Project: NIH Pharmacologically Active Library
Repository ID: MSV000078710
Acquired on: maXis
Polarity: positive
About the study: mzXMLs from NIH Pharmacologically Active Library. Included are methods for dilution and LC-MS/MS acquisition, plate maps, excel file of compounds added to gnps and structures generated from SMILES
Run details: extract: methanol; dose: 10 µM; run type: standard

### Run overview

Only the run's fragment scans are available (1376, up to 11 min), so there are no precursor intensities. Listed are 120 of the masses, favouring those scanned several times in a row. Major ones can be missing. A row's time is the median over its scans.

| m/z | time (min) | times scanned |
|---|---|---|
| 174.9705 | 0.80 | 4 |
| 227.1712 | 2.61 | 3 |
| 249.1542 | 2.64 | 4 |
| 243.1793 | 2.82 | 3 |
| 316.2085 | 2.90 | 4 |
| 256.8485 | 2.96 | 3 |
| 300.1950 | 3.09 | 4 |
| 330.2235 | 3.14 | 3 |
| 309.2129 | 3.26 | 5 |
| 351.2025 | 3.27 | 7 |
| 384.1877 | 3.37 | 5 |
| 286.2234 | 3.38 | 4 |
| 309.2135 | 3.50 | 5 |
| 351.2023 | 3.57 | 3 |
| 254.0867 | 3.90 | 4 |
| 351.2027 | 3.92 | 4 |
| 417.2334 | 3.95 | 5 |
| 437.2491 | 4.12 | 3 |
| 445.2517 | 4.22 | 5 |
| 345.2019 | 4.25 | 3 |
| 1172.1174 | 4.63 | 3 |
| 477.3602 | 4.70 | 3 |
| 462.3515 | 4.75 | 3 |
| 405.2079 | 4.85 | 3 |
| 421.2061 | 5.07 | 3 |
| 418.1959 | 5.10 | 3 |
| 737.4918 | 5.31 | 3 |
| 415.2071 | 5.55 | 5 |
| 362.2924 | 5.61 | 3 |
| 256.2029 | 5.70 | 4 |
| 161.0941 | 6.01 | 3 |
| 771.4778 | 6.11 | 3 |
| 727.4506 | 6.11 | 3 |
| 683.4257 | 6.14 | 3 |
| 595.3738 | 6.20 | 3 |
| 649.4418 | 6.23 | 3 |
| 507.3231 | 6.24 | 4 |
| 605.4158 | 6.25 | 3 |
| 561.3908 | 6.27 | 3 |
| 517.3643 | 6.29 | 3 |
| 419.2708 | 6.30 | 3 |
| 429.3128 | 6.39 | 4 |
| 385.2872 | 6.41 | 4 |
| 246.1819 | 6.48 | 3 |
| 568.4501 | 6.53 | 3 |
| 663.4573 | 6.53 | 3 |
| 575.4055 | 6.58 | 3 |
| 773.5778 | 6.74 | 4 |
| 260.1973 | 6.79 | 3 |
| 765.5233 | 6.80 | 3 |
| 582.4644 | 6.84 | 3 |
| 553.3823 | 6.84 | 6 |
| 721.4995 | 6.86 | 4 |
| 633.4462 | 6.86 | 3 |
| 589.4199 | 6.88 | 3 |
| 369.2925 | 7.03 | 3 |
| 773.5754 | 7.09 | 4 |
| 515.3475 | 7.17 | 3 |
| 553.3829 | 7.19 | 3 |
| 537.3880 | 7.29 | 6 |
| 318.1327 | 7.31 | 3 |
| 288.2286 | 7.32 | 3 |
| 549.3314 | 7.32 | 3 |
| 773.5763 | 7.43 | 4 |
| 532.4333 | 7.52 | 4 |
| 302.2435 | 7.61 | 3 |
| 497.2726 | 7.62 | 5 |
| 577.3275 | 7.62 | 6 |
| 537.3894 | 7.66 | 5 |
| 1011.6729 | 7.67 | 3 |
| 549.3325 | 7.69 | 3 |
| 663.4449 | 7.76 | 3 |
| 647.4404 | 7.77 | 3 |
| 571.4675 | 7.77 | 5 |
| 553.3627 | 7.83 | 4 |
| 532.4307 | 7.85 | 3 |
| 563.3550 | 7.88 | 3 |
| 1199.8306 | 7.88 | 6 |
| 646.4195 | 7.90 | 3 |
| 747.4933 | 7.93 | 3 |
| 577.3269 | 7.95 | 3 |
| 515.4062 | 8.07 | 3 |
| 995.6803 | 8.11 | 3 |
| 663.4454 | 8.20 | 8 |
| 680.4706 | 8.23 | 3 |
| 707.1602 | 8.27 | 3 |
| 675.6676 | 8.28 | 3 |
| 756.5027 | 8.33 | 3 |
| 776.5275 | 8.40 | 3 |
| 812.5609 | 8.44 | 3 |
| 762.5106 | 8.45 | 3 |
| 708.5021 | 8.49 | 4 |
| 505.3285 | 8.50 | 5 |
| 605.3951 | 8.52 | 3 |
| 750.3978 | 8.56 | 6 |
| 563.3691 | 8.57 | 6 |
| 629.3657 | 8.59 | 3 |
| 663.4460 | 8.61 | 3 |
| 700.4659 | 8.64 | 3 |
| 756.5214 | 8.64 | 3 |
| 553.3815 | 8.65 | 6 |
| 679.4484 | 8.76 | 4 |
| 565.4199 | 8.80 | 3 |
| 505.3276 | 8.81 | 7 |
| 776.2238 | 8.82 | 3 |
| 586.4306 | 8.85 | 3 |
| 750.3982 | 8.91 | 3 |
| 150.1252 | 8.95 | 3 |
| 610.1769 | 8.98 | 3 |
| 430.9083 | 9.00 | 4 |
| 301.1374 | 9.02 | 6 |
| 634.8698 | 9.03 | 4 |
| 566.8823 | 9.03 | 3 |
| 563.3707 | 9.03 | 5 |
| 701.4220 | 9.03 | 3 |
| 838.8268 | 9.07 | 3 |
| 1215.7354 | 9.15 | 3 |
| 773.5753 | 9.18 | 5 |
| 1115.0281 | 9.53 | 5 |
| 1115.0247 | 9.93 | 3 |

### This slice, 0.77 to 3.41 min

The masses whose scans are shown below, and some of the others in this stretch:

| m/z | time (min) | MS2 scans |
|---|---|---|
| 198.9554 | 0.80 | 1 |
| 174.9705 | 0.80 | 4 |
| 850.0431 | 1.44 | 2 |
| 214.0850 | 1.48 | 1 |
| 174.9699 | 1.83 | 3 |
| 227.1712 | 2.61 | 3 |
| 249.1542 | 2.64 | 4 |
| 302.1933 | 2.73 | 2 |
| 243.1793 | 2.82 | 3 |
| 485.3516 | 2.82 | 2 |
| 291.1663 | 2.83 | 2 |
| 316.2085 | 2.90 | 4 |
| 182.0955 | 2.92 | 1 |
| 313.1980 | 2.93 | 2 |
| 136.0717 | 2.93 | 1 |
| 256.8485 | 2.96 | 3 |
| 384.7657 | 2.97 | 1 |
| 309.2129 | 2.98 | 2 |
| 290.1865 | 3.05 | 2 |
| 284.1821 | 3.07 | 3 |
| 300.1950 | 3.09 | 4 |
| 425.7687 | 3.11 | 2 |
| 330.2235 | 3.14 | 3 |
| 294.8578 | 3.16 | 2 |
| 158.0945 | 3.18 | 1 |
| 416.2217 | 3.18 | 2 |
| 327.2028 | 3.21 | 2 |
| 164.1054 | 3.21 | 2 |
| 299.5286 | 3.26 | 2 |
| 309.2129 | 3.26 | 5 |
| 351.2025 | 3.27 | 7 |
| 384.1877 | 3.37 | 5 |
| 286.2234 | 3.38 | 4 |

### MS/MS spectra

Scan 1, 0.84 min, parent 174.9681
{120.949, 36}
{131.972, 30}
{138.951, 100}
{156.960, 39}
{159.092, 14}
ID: Likely inorganic or metal-containing ion. (p = 0.80)

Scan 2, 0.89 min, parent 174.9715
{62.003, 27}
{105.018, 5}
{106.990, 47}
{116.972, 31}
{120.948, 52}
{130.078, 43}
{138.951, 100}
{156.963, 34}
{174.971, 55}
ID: Likely inorganic or metal-containing ion. A better scan would help confirm this. (p = 0.65)

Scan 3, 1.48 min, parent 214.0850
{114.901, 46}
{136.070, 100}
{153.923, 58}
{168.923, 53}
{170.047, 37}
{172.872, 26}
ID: Tentative composition C11H13NNaO2+. This ion alone may not settle the call. Some main peaks are unassigned, so the spectrum may be mixed.

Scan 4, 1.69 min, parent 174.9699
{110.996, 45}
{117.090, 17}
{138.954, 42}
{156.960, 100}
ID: Likely inorganic or metal-containing ion. A better scan would help confirm this. (p = 0.75)

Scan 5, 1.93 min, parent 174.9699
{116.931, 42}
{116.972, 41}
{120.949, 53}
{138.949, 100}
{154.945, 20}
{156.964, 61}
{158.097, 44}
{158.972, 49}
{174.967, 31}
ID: Likely inorganic or metal-containing ion. A better scan would help confirm this. (p = 0.73)

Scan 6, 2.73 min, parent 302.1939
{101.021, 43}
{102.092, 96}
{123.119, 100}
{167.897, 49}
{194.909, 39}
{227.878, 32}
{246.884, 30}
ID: Tentative composition C15H28NO5+. A better scan would help confirm this. Some main peaks are unassigned, so the spectrum may be mixed.

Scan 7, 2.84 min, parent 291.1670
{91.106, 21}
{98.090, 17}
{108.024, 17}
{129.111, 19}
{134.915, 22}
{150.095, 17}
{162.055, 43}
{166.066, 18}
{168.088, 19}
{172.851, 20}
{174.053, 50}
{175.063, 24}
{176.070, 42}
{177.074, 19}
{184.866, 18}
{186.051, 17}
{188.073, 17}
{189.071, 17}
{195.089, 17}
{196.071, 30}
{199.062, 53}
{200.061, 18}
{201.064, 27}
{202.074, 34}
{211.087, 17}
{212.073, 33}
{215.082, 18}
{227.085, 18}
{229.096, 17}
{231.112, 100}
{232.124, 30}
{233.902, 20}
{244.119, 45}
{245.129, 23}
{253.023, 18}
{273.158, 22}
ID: [M+H]+ of C16H22N2O3; best candidate, uncertain: Procaterol, CCC(NC(C)C)C(O)c1ccc(O)c2nc(O)ccc12. Some main peaks are unassigned, so the spectrum may be mixed.

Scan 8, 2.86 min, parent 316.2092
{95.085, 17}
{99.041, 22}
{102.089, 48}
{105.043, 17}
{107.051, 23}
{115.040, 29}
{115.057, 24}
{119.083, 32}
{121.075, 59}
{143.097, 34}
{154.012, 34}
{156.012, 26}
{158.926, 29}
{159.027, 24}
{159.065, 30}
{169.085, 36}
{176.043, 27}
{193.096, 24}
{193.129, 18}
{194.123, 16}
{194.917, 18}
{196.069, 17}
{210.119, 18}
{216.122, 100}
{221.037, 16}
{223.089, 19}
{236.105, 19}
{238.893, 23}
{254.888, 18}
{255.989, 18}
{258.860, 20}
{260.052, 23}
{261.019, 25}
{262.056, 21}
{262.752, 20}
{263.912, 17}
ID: Tentative composition C16H30NO5+. A better scan would help confirm this. Some main peaks are unassigned, so the spectrum may be mixed.

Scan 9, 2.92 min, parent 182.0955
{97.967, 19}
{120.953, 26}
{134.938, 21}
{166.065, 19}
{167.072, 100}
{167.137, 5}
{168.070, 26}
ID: Tentative composition C13H12N+. (p = 0.58).
Structure candidates for C13H11N [M+H]+, most likely first: 3-Methylcarbazole, Cc1ccc2[nH]c3ccccc3c2c1: 0.45 | not listed: 0.55
Fragment ions: m/z 166.065 C12H8N+ (loss of CH4)

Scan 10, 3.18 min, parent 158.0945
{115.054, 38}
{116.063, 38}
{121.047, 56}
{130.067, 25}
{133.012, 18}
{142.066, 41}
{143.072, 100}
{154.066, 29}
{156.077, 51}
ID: Tentative composition C11H12N+. (p = 0.58).
Structure candidates for C11H11N [M+H]+, most likely first: 2,6-Dimethylquinoline, Cc1ccc2nc(C)ccc2c1: 0.26 | 2,8-dimethylquinoline, Cc1ccc2cccc(C)c2n1: 0.05 | 2,4-dimethylquinoline, Cc1cc(C)c2ccccc2n1: 0.05 | not listed: 0.64
Fragment ions: m/z 115.054 C9H7+ (loss of C2H5N) | m/z 142.066 C10H8N+ (loss of CH4)

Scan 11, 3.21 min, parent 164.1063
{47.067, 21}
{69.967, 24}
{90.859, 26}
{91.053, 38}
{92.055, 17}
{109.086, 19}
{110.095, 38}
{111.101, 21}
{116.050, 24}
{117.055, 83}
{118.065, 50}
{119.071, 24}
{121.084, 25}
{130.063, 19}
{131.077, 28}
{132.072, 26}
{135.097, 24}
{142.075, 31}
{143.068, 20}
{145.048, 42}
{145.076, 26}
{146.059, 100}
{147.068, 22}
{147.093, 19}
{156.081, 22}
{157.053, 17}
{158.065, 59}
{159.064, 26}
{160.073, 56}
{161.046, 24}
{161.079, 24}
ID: Tentative composition C10H14NO+. A better scan would help confirm this. Some main peaks are unassigned, so the spectrum may be mixed.

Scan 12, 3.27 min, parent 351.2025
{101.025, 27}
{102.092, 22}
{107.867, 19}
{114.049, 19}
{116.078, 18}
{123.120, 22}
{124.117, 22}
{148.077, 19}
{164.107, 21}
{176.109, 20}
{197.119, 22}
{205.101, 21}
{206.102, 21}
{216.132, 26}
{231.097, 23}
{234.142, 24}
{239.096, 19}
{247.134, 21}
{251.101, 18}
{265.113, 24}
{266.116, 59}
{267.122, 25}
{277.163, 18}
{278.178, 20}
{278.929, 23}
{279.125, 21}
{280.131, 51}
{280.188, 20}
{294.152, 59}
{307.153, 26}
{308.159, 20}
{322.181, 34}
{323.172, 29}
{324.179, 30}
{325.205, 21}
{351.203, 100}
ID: [M+H]+ of C22H26N2O2; best candidate, uncertain: vinpocetine, CCOC(=O)C1=CC2(CC)CCCN3CCc4c(n1c1ccccc41)C32. (p = 0.56).
Structure candidates for C22H26N2O2 [M+H]+, most likely first: vinpocetine, CCOC(=O)C1=CC2(CC)CCCN3CCc4c(n1c1ccccc41)C32: 0.56 | not listed: 0.44
Fragment ions: m/z 102.092 C5H12NO+ | m/z 164.107 C10H14NO+ | m/z 205.101 C16H13+ | m/z 266.116 C17H16NO2+ (loss of C5H11N) | m/z 280.131 C18H18NO2+ (loss of C4H9N) | m/z 322.181 C21H24NO2+ (loss of CH3N) | m/z 323.172 C20H23N2O2+ (loss of C2H4) | m/z 351.203 C22H27N2O2+ precursor

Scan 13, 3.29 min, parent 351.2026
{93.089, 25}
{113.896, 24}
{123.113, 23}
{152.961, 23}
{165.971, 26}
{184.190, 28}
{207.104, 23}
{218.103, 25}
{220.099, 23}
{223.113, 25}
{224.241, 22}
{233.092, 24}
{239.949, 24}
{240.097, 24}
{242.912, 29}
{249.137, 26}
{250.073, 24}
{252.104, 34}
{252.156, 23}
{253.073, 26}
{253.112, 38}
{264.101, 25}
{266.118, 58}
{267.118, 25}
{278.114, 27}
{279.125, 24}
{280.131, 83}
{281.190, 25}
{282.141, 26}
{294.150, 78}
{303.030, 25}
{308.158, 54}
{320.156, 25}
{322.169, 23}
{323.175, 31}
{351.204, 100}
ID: [M+H]+ of C22H26N2O2; best candidate, uncertain: vinpocetine, CCOC(=O)C1=CC2(CC)CCCN3CCc4c(n1c1ccccc41)C32. (p = 0.56).
Structure candidates for C22H26N2O2 [M+H]+, most likely first: vinpocetine, CCOC(=O)C1=CC2(CC)CCCN3CCc4c(n1c1ccccc41)C32: 0.56 | not listed: 0.44
Fragment ions: m/z 223.113 C16H15O+ | m/z 249.137 C17H17N2+ | m/z 252.104 C16H14NO2+ (loss of C6H13N) | m/z 264.101 C17H14NO2+ (loss of C5H13N) | m/z 266.118 C17H16NO2+ (loss of C5H11N) | m/z 278.114 C18H16NO2+ (loss of C4H11N) | m/z 280.131 C18H18NO2+ (loss of C4H9N) | m/z 281.190 C20H25O+ (loss of C2H2N2O) | m/z 294.150 C19H20NO2+ (loss of C3H7N) | m/z 323.175 C20H23N2O2+ (loss of C2H4) | m/z 351.204 C22H27N2O2+ precursor

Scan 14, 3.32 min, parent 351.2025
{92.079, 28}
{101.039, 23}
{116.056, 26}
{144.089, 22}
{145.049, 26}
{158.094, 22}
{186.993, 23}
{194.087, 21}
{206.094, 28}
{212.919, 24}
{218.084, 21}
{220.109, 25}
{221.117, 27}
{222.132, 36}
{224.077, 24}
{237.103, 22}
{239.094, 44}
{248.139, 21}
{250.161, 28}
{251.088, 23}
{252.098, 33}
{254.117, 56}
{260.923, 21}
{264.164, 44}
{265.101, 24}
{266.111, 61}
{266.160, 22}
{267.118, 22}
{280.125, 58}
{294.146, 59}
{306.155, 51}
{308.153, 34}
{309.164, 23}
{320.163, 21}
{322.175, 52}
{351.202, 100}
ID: Tentative composition C22H27N2O2+.

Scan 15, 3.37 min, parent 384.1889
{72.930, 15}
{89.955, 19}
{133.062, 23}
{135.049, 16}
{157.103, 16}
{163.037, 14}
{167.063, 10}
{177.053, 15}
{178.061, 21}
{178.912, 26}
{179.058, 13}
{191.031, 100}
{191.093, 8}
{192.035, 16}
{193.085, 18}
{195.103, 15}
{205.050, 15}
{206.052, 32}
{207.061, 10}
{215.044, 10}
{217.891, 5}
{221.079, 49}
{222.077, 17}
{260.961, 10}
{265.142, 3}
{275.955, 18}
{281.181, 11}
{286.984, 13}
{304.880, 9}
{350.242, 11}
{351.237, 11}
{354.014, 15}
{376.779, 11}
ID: Tentative composition C21H26N3O4+. (p = 0.57).
Structure candidates for C21H25N3O4 [M+H]+, most likely first: COc1ccc(C=CC(=O)N2CCN(c3ccccn3)CC2)c(OC)c1OC: 0.20 | COc1cc(C=CC(=O)N2CCN(c3ccccn3)CC2)cc(OC)c1OC: 0.09 | not listed: 0.71
Fragment ions: m/z 157.103 C12H13+ | m/z 163.037 C9H7O3+ | m/z 177.053 C10H9O3+ | m/z 178.061 C8H8N3O2+ | m/z 179.058 C12H7N2+ | m/z 193.085 C11H13O3+ | m/z 205.050 C11H9O4+ | m/z 215.044 C11H7N2O3+ | m/z 221.079 C12H13O4+ | m/z 222.077 C11H12NO4+

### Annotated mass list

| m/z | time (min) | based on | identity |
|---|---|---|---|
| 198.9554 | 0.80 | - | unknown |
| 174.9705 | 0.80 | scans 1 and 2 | probably an inorganic or metal-containing ion |
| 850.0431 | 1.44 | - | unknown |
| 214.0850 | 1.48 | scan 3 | tentatively C11H13NNaO2+ (the spectrum may be mixed) |
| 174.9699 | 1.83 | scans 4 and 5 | probably an inorganic or metal-containing ion |
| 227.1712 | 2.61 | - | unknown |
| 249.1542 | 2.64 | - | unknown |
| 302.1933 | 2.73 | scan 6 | tentatively C15H28NO5+ (the spectrum may be mixed) |
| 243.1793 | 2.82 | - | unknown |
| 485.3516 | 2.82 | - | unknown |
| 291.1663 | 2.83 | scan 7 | tentatively Procaterol, C16H22N2O3 [M+H]+ (the spectrum may be mixed) |
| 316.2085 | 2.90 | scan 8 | tentatively C16H30NO5+ (the spectrum may be mixed) |
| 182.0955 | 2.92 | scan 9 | tentatively C13H12N+ |
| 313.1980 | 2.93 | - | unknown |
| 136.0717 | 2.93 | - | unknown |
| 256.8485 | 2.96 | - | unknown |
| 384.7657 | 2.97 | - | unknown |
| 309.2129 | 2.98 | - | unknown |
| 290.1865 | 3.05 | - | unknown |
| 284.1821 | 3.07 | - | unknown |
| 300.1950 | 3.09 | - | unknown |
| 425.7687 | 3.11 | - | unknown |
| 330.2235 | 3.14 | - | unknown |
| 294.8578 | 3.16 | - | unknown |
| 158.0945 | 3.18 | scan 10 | tentatively C11H12N+ |
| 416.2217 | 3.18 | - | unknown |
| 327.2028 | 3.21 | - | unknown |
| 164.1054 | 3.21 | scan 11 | tentatively C10H14NO+ (the spectrum may be mixed) |
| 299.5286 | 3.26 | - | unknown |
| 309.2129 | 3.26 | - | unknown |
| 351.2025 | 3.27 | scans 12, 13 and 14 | tentatively vinpocetine, C22H26N2O2 [M+H]+ |
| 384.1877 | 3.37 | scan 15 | tentatively C21H26N3O4+ |
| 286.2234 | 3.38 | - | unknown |